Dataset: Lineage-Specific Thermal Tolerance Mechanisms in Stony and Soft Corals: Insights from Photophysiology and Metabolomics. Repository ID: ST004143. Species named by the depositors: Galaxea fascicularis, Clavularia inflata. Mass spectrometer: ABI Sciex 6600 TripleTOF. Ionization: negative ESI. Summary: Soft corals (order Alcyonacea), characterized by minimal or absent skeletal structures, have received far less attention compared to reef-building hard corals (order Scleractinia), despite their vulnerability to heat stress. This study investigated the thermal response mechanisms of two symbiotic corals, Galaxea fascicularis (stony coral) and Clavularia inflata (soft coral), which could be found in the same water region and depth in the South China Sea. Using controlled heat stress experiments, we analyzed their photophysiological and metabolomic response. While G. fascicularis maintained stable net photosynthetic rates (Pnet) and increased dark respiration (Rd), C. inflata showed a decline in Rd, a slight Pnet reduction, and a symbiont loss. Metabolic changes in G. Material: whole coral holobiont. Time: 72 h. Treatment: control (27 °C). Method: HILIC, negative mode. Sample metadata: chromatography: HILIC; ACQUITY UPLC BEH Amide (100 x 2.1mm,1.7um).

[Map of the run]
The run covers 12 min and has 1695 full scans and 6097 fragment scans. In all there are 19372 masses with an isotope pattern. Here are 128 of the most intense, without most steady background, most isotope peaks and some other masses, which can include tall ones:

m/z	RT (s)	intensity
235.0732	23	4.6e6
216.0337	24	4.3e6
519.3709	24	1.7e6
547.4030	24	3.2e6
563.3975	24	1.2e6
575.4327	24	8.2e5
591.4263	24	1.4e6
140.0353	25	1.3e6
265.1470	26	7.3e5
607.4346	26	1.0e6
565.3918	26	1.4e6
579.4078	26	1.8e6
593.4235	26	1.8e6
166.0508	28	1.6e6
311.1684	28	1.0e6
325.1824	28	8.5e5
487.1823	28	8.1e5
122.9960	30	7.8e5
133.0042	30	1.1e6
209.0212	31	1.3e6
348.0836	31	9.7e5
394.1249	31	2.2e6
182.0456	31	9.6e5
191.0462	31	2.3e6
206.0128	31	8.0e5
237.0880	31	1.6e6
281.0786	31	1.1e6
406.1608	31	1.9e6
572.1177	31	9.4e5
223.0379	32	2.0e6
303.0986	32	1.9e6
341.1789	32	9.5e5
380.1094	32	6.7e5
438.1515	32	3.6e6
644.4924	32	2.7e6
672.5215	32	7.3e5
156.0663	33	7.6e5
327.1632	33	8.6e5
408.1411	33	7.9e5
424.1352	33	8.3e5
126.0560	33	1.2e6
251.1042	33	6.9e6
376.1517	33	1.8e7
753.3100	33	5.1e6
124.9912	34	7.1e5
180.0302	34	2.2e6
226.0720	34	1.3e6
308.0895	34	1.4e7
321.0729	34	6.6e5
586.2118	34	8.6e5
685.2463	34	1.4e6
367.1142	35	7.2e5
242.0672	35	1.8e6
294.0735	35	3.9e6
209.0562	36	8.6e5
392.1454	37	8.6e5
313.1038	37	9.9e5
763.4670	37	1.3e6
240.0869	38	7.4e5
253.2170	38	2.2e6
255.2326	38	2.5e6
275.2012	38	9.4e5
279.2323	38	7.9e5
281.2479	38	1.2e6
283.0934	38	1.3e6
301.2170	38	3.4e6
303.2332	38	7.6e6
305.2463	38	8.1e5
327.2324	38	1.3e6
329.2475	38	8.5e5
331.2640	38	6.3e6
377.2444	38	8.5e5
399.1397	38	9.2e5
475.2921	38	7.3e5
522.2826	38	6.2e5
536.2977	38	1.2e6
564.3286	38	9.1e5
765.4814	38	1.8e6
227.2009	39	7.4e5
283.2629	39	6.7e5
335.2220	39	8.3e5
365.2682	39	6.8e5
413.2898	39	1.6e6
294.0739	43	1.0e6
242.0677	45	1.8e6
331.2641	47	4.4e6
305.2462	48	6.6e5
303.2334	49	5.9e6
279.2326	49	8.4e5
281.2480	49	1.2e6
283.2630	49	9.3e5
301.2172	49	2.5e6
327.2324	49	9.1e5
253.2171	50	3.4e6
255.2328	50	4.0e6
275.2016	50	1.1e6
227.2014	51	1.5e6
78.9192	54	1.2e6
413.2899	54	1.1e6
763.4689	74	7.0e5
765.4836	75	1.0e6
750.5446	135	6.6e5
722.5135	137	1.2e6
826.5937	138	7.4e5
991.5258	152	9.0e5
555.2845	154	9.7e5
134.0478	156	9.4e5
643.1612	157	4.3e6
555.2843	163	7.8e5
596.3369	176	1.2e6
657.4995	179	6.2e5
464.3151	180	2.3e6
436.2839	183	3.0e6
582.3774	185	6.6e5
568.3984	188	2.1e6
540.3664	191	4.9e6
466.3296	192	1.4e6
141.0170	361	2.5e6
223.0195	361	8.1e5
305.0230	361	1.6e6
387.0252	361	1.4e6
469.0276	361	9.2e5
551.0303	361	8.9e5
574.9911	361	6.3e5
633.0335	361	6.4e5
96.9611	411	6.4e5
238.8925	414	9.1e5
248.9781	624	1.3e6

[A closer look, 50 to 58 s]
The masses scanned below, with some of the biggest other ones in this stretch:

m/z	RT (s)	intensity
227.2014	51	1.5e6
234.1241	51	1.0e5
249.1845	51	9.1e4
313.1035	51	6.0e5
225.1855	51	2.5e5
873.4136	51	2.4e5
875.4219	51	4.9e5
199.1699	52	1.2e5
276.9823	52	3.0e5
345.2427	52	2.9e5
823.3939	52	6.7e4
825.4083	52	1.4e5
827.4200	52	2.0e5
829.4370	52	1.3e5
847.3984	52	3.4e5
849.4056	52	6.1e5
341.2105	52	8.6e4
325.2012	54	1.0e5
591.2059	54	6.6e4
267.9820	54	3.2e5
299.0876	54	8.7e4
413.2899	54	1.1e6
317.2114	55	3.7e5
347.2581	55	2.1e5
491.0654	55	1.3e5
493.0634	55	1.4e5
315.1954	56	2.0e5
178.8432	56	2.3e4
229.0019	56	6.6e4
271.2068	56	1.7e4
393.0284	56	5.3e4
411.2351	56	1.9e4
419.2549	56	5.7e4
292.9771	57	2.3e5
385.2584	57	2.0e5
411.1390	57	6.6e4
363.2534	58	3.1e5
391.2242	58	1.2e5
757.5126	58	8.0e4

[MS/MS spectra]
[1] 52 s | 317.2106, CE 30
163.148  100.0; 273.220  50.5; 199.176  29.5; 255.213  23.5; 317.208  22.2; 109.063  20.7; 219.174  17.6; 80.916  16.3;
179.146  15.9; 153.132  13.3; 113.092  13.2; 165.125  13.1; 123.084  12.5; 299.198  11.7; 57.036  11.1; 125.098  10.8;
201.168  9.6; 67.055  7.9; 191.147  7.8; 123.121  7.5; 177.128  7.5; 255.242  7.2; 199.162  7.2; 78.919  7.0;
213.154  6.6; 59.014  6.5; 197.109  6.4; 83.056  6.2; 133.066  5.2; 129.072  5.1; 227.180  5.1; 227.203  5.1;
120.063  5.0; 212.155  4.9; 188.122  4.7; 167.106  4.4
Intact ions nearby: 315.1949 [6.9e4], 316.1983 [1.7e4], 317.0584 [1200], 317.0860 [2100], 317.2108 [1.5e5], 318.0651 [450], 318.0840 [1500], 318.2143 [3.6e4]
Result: Likely formula C20H30O3 ([M-H]-, ion C20H29O3-). (p = 0.83).
Peaks:
  299.198: C20H27O2- (H2O lost)
  273.220: C19H29O- (CO2 lost)
  255.213: C19H27- (CH2O3 lost)
  227.180: C17H23- (C3H6O3 lost)
  219.174: C15H23O- (C5H6O2 lost)
  179.146: C12H19O-
  177.128: C12H17O-
  167.106: C10H15O2-
  163.148: C12H19-
  133.066: C9H9O-
  129.072: C10H9-
  125.098: C8H13O-
  67.055: C5H7-
  59.014: C2H3O2-
  57.036: C3H5O-

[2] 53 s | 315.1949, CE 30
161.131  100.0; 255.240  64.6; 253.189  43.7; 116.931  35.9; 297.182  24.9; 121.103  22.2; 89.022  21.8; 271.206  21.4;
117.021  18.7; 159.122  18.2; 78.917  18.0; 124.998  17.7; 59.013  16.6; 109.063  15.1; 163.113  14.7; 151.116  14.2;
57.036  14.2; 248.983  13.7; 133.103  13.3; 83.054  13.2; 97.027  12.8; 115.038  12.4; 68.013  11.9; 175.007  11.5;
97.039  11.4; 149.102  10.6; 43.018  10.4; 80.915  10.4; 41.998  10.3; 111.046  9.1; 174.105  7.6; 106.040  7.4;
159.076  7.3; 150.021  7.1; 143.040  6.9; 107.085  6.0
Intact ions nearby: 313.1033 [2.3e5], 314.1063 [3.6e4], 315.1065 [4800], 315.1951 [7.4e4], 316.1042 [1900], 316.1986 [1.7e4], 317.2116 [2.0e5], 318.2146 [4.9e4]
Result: Ion formula probably C20H27O3-. Some main peaks are unassigned, so the spectrum may be mixed.

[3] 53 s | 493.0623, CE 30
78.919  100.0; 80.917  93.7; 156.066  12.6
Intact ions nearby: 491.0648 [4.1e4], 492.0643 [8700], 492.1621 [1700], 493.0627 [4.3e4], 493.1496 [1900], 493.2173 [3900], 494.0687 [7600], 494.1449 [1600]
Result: Likely inorganic or metal-containing ion. (p = 0.80)

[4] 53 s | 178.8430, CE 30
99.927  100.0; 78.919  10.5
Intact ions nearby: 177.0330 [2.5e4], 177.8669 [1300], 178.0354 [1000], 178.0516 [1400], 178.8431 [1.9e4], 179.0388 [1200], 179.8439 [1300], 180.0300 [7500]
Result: Likely inorganic or metal-containing ion. (p = 0.80)

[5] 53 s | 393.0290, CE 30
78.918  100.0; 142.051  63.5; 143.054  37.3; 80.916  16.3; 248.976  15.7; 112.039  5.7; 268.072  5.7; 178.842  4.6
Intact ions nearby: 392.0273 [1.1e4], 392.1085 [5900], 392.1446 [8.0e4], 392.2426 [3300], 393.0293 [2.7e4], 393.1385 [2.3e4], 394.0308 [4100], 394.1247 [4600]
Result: Reads as magnesium adduct ion (MgC13H14O11Na-). (p = 0.50)

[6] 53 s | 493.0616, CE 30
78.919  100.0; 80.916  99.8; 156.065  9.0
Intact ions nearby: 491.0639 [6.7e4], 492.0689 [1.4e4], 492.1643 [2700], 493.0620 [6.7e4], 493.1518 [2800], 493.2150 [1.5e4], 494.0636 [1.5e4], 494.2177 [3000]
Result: Likely inorganic or metal-containing ion. (p = 0.80)

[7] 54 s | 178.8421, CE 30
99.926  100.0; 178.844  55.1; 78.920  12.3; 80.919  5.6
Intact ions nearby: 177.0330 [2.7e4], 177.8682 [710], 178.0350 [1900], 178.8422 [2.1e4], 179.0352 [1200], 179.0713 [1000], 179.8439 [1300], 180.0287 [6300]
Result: Likely inorganic or metal-containing ion. (p = 0.80)

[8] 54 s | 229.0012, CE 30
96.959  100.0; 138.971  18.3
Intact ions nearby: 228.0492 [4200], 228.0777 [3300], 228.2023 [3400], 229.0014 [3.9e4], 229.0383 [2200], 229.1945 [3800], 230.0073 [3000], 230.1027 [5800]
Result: Likely formula C5H10O8S ([M-H]-, ion C5H9O8S-). (p = 0.99).
Possible structures for C5H10O8S [M-H]- (probability):
  O=S(=O)(O)OCC1OC(O)C(O)C1O, p=0.29
  O=C(CO)C(O)C(O)COS(=O)(=O)O (in silico), p=0.08
  O=S(=O)(O)OC1OC(CO)C(O)C1O, p=0.04
  not listed, p=0.59
Peaks:
  138.971: C2H3O5S- (C3H6O3 lost)
  96.959: HO4S-

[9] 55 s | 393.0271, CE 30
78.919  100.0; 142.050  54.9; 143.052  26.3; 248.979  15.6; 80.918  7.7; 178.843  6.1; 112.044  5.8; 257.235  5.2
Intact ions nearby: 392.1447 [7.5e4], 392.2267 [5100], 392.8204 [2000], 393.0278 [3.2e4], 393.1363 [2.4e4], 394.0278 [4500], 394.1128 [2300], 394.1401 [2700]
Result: Reads as magnesium adduct ion (MgC13H14O11Na-). (p = 0.50)

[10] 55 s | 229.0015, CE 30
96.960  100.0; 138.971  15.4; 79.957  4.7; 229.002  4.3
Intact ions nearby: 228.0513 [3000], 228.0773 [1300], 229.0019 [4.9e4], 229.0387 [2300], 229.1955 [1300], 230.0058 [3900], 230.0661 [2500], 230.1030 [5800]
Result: Likely formula C5H10O8S ([M-H]-, ion C5H9O8S-). (p = 0.99).
Possible structures for C5H10O8S [M-H]- (probability):
  O=S(=O)(O)OCC1OC(O)C(O)C1O, p=0.29
  O=C(CO)C(O)C(O)COS(=O)(=O)O (in silico), p=0.08
  O=S(=O)(O)OC1OC(CO)C(O)C1O, p=0.04
  not listed, p=0.59
Peaks:
  229.002: C5H9O8S- precursor
  138.971: C2H3O5S- (C3H6O3 lost)
  96.960: HO4S-

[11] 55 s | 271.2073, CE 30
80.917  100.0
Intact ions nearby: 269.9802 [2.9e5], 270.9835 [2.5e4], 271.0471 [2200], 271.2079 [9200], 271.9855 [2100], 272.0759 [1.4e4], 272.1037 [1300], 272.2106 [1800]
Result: Appears at about the same time as scan 2, whose fragments include this mass, so it may be a piece formed before the scan. Without that clue: Ion formula probably C19H27O-. This ion alone may not settle the call. Some main peaks are unassigned, so the spectrum may be mixed. The spectrum may be mixed.

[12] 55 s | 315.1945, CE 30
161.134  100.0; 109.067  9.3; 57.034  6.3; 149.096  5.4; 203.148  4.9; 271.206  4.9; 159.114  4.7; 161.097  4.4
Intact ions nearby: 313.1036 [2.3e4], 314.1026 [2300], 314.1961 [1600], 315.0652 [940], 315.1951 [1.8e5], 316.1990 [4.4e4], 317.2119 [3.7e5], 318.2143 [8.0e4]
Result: Ion formula probably C20H27O3-. A better scan would help confirm this. (p = 0.85).
Possible structures for C20H28O3 [M-H]- (probability):
  15-deoxy-PGJ2, CCCCCC=CC=C1C(=O)C=CC1CC=CCCCC(=O)O, p=0.06
  15-deoxy-Delta(12,14)-prostaglandin A2, CCCCCC=CC=C1C=CC(=O)C1CC=CCCCC(=O)O, p=0.04
  not listed, p=0.90
Peaks:
  271.206: C19H27O- (CO2 lost)
  161.134: C12H17-
  161.097: C11H13O-
  149.096: C10H13O-
  109.067: C7H9O-
  57.034: C3H5O-

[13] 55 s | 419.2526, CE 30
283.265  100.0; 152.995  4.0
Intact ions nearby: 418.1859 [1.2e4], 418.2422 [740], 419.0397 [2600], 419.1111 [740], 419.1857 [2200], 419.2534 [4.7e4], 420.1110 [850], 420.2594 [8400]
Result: Ion formula probably C21H40O6P-. (p = 0.67).
Possible structures for C21H41O6P [M-H]- (probability):
  CPA(18:0/0:0), CCCCCCCCCCCCCCCCCC(=O)OCC1COP(=O)(O)O1, p=0.46
  not listed, p=0.54
Peaks:
  283.265: C18H35O2-
  152.995: C3H6O5P-

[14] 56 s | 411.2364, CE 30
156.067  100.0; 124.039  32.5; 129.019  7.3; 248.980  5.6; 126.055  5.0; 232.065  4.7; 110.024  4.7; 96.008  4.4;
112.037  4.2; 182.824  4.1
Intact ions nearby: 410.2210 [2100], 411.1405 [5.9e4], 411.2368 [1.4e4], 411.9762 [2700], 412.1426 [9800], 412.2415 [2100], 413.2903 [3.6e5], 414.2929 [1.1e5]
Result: Ion formula probably C22H35O7-. A better scan would help confirm this. Some main peaks are unassigned, so the spectrum may be mixed. The spectrum may be mixed.

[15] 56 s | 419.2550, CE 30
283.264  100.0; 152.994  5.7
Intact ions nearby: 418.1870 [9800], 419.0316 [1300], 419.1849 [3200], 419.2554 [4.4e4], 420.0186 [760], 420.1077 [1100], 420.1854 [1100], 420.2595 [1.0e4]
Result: Ion formula probably C21H40O6P-. (p = 0.67).
Possible structures for C21H41O6P [M-H]- (probability):
  CPA(18:0/0:0), CCCCCCCCCCCCCCCCCC(=O)OCC1COP(=O)(O)O1, p=0.46
  not listed, p=0.54
Peaks:
  283.264: C18H35O2-
  152.994: C3H6O5P-

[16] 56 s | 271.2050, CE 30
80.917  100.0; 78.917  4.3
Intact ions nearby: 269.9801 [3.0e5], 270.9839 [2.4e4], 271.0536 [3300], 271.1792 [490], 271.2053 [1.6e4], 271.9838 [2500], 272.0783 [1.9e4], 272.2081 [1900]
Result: Appears at about the same time as scan 2, whose fragments include this mass, so it may be a piece formed before the scan. From this scan alone: Ion formula probably C19H27O-. This ion alone may not settle the call. Some main peaks are unassigned, so the spectrum may be mixed. The spectrum may be mixed.

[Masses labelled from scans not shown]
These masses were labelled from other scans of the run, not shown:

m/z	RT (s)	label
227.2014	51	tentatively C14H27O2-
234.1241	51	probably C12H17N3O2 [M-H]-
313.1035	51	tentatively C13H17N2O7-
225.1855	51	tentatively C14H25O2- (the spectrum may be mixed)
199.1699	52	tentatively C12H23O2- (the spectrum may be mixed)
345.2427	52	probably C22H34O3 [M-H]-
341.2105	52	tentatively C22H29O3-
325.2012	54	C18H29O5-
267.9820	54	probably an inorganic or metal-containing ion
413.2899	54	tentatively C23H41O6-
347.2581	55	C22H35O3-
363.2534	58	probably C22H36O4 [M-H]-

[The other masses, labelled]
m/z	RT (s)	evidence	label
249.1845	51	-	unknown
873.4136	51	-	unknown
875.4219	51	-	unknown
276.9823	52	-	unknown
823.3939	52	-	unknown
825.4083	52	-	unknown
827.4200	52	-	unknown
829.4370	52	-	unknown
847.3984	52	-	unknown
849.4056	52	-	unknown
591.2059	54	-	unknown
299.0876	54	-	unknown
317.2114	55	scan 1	probably C20H30O3 [M-H]-
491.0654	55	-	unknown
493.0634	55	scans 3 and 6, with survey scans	probably an isotope peak of 491.0654
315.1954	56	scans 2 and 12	tentatively C20H27O3- (the spectrum may be mixed)
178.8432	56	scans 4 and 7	probably an inorganic or metal-containing ion
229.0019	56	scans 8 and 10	probably C5H10O8S [M-H]-
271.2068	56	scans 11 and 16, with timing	C19H27O-, probably an in-source fragment of the molecule that gives 315.1954 (tentatively C20H27O3-)
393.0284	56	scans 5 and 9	probably a magnesium adduct ion
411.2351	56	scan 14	tentatively C22H35O7- (the spectrum may be mixed)
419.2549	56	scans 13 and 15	tentatively C21H40O6P-
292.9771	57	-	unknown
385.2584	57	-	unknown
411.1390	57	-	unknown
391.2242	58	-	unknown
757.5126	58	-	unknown